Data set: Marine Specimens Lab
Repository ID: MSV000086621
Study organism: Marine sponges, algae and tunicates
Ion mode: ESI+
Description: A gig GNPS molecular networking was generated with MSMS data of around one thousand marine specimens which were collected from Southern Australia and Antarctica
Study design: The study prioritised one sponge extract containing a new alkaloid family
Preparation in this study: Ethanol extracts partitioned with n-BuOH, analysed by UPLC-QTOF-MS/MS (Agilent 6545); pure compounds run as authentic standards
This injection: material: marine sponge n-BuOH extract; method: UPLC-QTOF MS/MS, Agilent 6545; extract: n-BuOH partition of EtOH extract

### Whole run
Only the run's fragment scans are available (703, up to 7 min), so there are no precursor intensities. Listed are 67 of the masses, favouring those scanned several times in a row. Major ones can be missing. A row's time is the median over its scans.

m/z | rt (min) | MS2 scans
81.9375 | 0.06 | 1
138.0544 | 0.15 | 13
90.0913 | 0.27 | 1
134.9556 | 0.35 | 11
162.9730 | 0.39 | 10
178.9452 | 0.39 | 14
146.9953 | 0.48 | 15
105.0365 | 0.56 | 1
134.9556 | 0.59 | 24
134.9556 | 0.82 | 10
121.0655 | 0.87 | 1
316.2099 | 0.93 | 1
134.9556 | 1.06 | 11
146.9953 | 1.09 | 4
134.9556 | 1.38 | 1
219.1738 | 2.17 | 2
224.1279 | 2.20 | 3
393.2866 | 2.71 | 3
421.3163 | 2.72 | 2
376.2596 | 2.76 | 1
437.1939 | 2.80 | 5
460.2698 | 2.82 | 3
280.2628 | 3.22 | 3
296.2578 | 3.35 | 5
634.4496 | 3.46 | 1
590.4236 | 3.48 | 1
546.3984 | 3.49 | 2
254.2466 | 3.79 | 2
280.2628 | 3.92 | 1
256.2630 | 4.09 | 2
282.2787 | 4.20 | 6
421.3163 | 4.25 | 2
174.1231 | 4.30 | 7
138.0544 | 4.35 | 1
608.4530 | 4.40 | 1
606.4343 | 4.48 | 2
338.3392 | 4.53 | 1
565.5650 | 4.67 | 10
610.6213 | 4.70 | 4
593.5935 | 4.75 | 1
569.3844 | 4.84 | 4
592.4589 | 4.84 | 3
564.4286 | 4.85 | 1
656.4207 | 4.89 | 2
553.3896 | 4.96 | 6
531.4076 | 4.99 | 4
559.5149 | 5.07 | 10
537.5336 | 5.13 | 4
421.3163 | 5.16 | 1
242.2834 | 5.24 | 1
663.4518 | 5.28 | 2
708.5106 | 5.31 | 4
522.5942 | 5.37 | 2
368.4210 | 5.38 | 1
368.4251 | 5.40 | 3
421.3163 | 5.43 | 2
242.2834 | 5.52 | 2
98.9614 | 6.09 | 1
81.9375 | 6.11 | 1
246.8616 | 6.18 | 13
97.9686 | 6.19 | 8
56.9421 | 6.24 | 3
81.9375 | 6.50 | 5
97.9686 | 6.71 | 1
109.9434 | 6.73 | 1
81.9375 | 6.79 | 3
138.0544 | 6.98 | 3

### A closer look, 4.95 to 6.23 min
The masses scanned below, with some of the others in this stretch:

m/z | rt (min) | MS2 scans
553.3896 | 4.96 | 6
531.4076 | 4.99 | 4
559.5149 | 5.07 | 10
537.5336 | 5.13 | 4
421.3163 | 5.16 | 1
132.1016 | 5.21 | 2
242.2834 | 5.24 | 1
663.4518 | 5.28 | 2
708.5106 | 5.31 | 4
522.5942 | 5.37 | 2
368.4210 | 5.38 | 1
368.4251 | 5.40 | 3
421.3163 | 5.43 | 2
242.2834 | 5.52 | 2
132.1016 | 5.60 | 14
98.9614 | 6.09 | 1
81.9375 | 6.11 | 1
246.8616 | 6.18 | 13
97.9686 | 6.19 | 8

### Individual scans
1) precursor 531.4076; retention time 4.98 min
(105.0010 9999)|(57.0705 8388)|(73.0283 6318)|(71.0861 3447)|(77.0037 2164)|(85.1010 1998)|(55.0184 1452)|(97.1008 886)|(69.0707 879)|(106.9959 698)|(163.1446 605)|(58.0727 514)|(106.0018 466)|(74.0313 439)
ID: [M+H]+ of C30H58O5S; probably CCCCCCCCCCCCOC(=O)CCSCCC(=O)OCCCCCCC(O)CCCCC or a near isomer. Likely class: Carboxylic acids and derivatives.
Fragment ions: 55.0184 = C3H3O+; 57.0705 = C4H9+; 69.0707 = C5H9+; 71.0861 = C5H11+; 73.0283 = C3H5O2+; 85.1010 = C6H13+; 97.1008 = C7H13+; 105.0010 = C3H5O2S+

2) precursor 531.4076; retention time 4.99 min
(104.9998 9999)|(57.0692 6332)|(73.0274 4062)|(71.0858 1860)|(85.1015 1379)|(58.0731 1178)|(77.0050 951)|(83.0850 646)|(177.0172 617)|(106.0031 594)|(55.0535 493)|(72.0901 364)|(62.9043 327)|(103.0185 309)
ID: [M+H]+ of C30H58O5S; probably CCCCCCCCCCCCOC(=O)CCSCCC(=O)OCCCCCCC(O)CCCCC or a near isomer. Likely class: Carboxylic acids and derivatives.
Fragment ions: 55.0535 = C4H7+; 57.0692 = C4H9+; 71.0858 = C5H11+; 73.0274 = C3H5O2+; 77.0050 = C2H5OS+; 83.0850 = C6H11+; 85.1015 = C6H13+; 104.9998 = C3H5O2S+

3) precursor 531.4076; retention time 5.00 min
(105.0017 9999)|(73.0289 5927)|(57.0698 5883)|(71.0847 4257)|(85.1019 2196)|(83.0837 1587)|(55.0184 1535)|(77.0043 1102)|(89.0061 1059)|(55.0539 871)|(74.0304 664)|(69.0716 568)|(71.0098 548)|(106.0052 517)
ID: [M+H]+ of C30H58O5S; probably CCCCCCCCCCCCOC(=O)CCSCCC(=O)OCCCCCCC(O)CCCCC or a near isomer. Likely class: Carboxylic acids and derivatives.
Fragment ions: 55.0184 = C3H3O+; 55.0539 = C4H7+; 57.0698 = C4H9+; 71.0847 = C5H11+; 73.0289 = C3H5O2+; 77.0043 = C2H5OS+; 85.1019 = C6H13+; 89.0061 = C3H5OS+; 105.0017 = C3H5O2S+

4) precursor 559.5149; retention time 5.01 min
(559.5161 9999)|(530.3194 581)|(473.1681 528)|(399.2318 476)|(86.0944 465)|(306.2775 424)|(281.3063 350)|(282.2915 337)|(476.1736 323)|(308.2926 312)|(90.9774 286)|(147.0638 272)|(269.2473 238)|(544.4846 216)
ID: Composition C34H68N2NaO2+; not identified further. This ion alone may not settle the call.

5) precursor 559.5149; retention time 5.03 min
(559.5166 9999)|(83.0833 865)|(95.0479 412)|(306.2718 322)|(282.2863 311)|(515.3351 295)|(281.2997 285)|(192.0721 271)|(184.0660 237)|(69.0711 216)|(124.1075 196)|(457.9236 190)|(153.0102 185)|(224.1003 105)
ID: Composition C34H68N2NaO2+; not identified further. This ion alone may not settle the call.

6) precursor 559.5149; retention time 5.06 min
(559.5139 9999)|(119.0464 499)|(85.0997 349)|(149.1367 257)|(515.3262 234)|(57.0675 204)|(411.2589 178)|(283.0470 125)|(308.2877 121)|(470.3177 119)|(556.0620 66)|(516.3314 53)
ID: Composition C34H68N2NaO2+; not identified further. This ion alone may not settle the call.

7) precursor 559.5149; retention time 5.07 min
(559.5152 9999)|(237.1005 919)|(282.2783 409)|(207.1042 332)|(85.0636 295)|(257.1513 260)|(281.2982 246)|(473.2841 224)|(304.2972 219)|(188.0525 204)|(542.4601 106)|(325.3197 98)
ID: Composition C34H68N2NaO2+; not identified further. This ion alone may not settle the call.

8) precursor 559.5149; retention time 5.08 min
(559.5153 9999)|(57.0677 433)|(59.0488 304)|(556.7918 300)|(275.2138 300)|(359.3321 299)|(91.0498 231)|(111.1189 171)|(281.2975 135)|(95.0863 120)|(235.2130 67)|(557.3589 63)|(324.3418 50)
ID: Composition C34H68N2NaO2+; not identified further. This ion alone may not settle the call.

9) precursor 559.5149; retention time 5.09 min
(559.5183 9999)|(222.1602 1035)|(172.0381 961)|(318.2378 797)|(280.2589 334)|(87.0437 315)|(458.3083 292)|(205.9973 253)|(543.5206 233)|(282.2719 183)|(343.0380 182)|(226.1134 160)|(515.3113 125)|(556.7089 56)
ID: Tentatively N-[2-(hexadecanoylamino)ethyl]hexadecanamide, CCCCCCCCCCCCCCCC(=O)NCCNC(=O)CCCCCCCCCCCCCCC or a related isomer (C34H68N2O2, [M+Na]+). Likely class: Fatty Acyls. This ion alone may not settle the call.
Fragment ions: 87.0437 = C4H7O2+; 280.2589 = C16H35NNaO+; 318.2378 = C18H33NNaO2+; 559.5183 = C34H68N2NaO2+ precursor

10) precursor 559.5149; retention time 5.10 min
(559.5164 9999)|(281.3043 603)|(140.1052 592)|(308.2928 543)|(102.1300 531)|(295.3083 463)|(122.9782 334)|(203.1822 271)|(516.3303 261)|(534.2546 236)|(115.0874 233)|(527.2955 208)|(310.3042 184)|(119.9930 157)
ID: Composition C34H68N2NaO2+; not identified further. This ion alone may not settle the call.

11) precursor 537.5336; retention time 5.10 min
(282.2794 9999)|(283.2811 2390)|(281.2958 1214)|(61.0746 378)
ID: Appears at about the same time as scan 9, and together they fit one molecule, C34H68N2O2, as [M+Na]+ there and [M+H]+ here. Tentatively N-[2-(hexadecanoylamino)ethyl]hexadecanamide, CCCCCCCCCCCCCCCC(=O)NCCNC(=O)CCCCCCCCCCCCCCC or a related isomer (C34H68N2O2, [M+H]+). Likely class: Fatty Acyls.
Fragment ions: 281.2958 = C18H37N2+; 282.2794 = C18H36NO+

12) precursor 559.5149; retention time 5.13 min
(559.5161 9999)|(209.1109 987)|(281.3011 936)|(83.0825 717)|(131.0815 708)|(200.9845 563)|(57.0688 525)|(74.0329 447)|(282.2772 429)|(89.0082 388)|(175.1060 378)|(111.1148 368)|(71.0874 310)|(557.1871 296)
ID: Composition C34H68N2NaO2+; not identified further. This ion alone may not settle the call.

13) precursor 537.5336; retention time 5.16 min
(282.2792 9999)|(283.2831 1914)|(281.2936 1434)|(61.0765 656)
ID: Appears at about the same time as scan 9, and together they fit one molecule, C34H68N2O2, as [M+Na]+ there and [M+H]+ here. Tentatively N-[2-(hexadecanoylamino)ethyl]hexadecanamide, CCCCCCCCCCCCCCCC(=O)NCCNC(=O)CCCCCCCCCCCCCCC or a related isomer (C34H68N2O2, [M+H]+). Likely class: Fatty Acyls.
Fragment ions: 61.0765 = C2H9N2+; 281.2936 = C18H37N2+; 282.2792 = C18H36NO+

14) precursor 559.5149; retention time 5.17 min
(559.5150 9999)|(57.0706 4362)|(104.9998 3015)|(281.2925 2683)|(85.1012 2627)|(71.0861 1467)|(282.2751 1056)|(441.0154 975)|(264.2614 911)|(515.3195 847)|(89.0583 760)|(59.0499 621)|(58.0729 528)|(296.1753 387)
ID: Ion C34H68N2NaO2+, likely [M+Na]+ of C34H68N2O2; structure open. This ion alone may not settle the call.
Fragment ions: 57.0706 = C4H9+; 59.0499 = C3H7O+; 71.0861 = C5H11+; 85.1012 = C6H13+; 281.2925 = C18H37N2+; 559.5150 = C34H68N2NaO2+ precursor

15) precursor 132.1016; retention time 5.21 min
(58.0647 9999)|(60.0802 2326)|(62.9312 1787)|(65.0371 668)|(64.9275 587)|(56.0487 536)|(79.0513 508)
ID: Composition C6H14NO2+; not identified further. This scan alone may not settle the call.
Candidates, with the chance of each: Beta-alanine betaine, C[N+](C)(C)CCC(=O)[O-] as [M]+: 0.23; Alanine betaine, CC(C(=O)[O-])[N+](C)(C)C as [M+H]+: 0.06; (3-hydroxy-2-oxopropyl)-trimethylazanium, C[N+](C)(C)CC(=O)CO as [M]+: 0.05; (2-methoxy-2-oxoethyl)-trimethylazanium, COC(=O)C[N+](C)(C)C as [M]+: 0.04; something else: 0.62
Fragment ions: 56.0487 = C3H6N+ loss of C3H8O2; 58.0647 = C3H8N+ loss of C3H6O2; 60.0802 = C3H10N+ loss of C3H4O2; 65.0371 = C5H5+

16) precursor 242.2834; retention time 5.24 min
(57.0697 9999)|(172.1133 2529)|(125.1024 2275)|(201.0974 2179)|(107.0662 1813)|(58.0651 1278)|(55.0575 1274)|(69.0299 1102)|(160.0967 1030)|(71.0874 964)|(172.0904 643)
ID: Composition C16H36N+; not identified further. Much of the strong signal is not assigned to this ion.

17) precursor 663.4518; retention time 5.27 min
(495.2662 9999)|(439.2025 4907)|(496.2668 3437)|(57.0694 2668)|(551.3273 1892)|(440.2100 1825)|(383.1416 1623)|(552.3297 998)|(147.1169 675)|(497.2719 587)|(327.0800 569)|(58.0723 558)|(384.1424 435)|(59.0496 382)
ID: By mass alone: 147.1169 C11H15+, 57.0694 C4H9+.

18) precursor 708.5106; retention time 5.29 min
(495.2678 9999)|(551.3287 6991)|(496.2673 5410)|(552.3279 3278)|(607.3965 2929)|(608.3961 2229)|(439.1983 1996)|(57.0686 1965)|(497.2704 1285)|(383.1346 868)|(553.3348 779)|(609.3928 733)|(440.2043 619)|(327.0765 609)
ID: By mass alone: 57.0686 C4H9+. Formula candidates: C37H75NO9P+ 0.13.

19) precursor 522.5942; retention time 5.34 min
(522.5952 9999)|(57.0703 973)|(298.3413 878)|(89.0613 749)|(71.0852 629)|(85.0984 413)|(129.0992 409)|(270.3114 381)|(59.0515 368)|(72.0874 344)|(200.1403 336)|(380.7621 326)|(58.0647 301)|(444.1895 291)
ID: Tentative composition C36H76N+.

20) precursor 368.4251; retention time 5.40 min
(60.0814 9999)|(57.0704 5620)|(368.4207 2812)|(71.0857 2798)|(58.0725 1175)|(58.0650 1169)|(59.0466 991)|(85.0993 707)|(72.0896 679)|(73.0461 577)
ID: [M]+ of C25H54N; probably docosyl(trimethyl)azanium, CCCCCCCCCCCCCCCCCCCCCC[N+](C)(C)C or a near isomer. Likely class: Organonitrogen compounds.
Fragment ions: 57.0704 = C4H9+; 58.0650 = C3H8N+; 60.0814 = C3H10N+; 71.0857 = C5H11+; 368.4207 = C25H54N+ precursor

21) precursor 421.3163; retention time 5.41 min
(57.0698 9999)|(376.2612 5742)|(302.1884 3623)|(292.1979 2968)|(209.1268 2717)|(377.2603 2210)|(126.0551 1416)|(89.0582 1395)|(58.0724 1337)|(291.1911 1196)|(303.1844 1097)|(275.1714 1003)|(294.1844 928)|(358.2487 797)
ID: Precursor loses C2H7N to 376.2612. By mass alone: 89.0582 C4H9O2+, 57.0698 C4H9+.

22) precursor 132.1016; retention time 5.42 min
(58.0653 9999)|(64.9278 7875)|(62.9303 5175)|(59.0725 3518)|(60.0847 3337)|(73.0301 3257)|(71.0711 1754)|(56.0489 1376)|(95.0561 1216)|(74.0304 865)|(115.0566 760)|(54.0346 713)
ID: Composition C6H14NO2+; not identified further. Much of the strong signal is not assigned to this ion.

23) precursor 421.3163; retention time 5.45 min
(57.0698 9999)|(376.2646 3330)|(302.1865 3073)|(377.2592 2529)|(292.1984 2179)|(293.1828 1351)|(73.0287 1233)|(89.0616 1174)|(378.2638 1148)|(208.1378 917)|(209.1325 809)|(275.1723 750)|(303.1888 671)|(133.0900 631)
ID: By mass alone: 73.0287 C3H5O2+, 57.0698 C4H9+.

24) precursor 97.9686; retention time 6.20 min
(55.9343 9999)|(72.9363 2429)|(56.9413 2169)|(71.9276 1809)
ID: Likely inorganic or metal-containing ion.

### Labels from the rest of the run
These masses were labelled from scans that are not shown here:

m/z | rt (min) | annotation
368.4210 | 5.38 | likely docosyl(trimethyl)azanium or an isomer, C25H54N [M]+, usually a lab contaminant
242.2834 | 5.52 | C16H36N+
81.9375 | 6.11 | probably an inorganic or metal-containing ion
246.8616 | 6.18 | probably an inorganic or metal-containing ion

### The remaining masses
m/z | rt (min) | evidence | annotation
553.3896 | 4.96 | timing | probably [M+Na]+ of the molecule that gives 531.4076 (likely CCCCCCCCCCCCOC(=O)CCSCCC(=O)OCCCCCCC(O)CCCCC or an isomer), usually a lab contaminant
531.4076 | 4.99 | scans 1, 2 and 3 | likely CCCCCCCCCCCCOC(=O)CCSCCC(=O)OCCCCCCC(O)CCCCC or an isomer, C30H58O5S [M+H]+, usually a lab contaminant
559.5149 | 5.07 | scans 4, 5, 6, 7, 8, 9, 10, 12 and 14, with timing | probably [M+Na]+ of the molecule that gives 537.5336 (tentatively N-[2-(hexadecanoylamino)ethyl]hexadecanamide or an isomer), usually a lab contaminant
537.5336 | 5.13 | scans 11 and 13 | tentatively N-[2-(hexadecanoylamino)ethyl]hexadecanamide or an isomer, C34H68N2O2 [M+H]+, usually a lab contaminant
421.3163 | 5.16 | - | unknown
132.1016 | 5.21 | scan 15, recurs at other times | probably C6H14NO2+ (perhaps background, or a peak's tail)
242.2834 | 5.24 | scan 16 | probably C16H36N+ (the spectrum may be mixed)
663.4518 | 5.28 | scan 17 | unknown
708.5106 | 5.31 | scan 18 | unknown
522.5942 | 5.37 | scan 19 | tentatively C36H76N+
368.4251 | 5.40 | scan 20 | likely docosyl(trimethyl)azanium or an isomer, C25H54N [M]+, usually a lab contaminant
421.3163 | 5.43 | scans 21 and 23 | unknown
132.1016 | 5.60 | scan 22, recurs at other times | probably C6H14NO2+ (the spectrum may be mixed) (perhaps background, or a peak's tail)
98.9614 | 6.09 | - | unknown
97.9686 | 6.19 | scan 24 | probably an inorganic or metal-containing ion

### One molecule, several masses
- At 4.99 min, 2 masses probably come from one molecule, likely CCCCCCCCCCCCOC(=O)CCSCCC(=O)OCCCCCCC(O)CCCCC or an isomer (C30H58O5S), usually a lab contaminant: 531.4076 [M+H]+ and 553.3896 [M+Na]+.
- At 5.13 min, 2 masses probably come from one molecule, tentatively N-[2-(hexadecanoylamino)ethyl]hexadecanamide or an isomer (C34H68N2O2), usually a lab contaminant: 537.5336 [M+H]+ and 559.5149 [M+Na]+.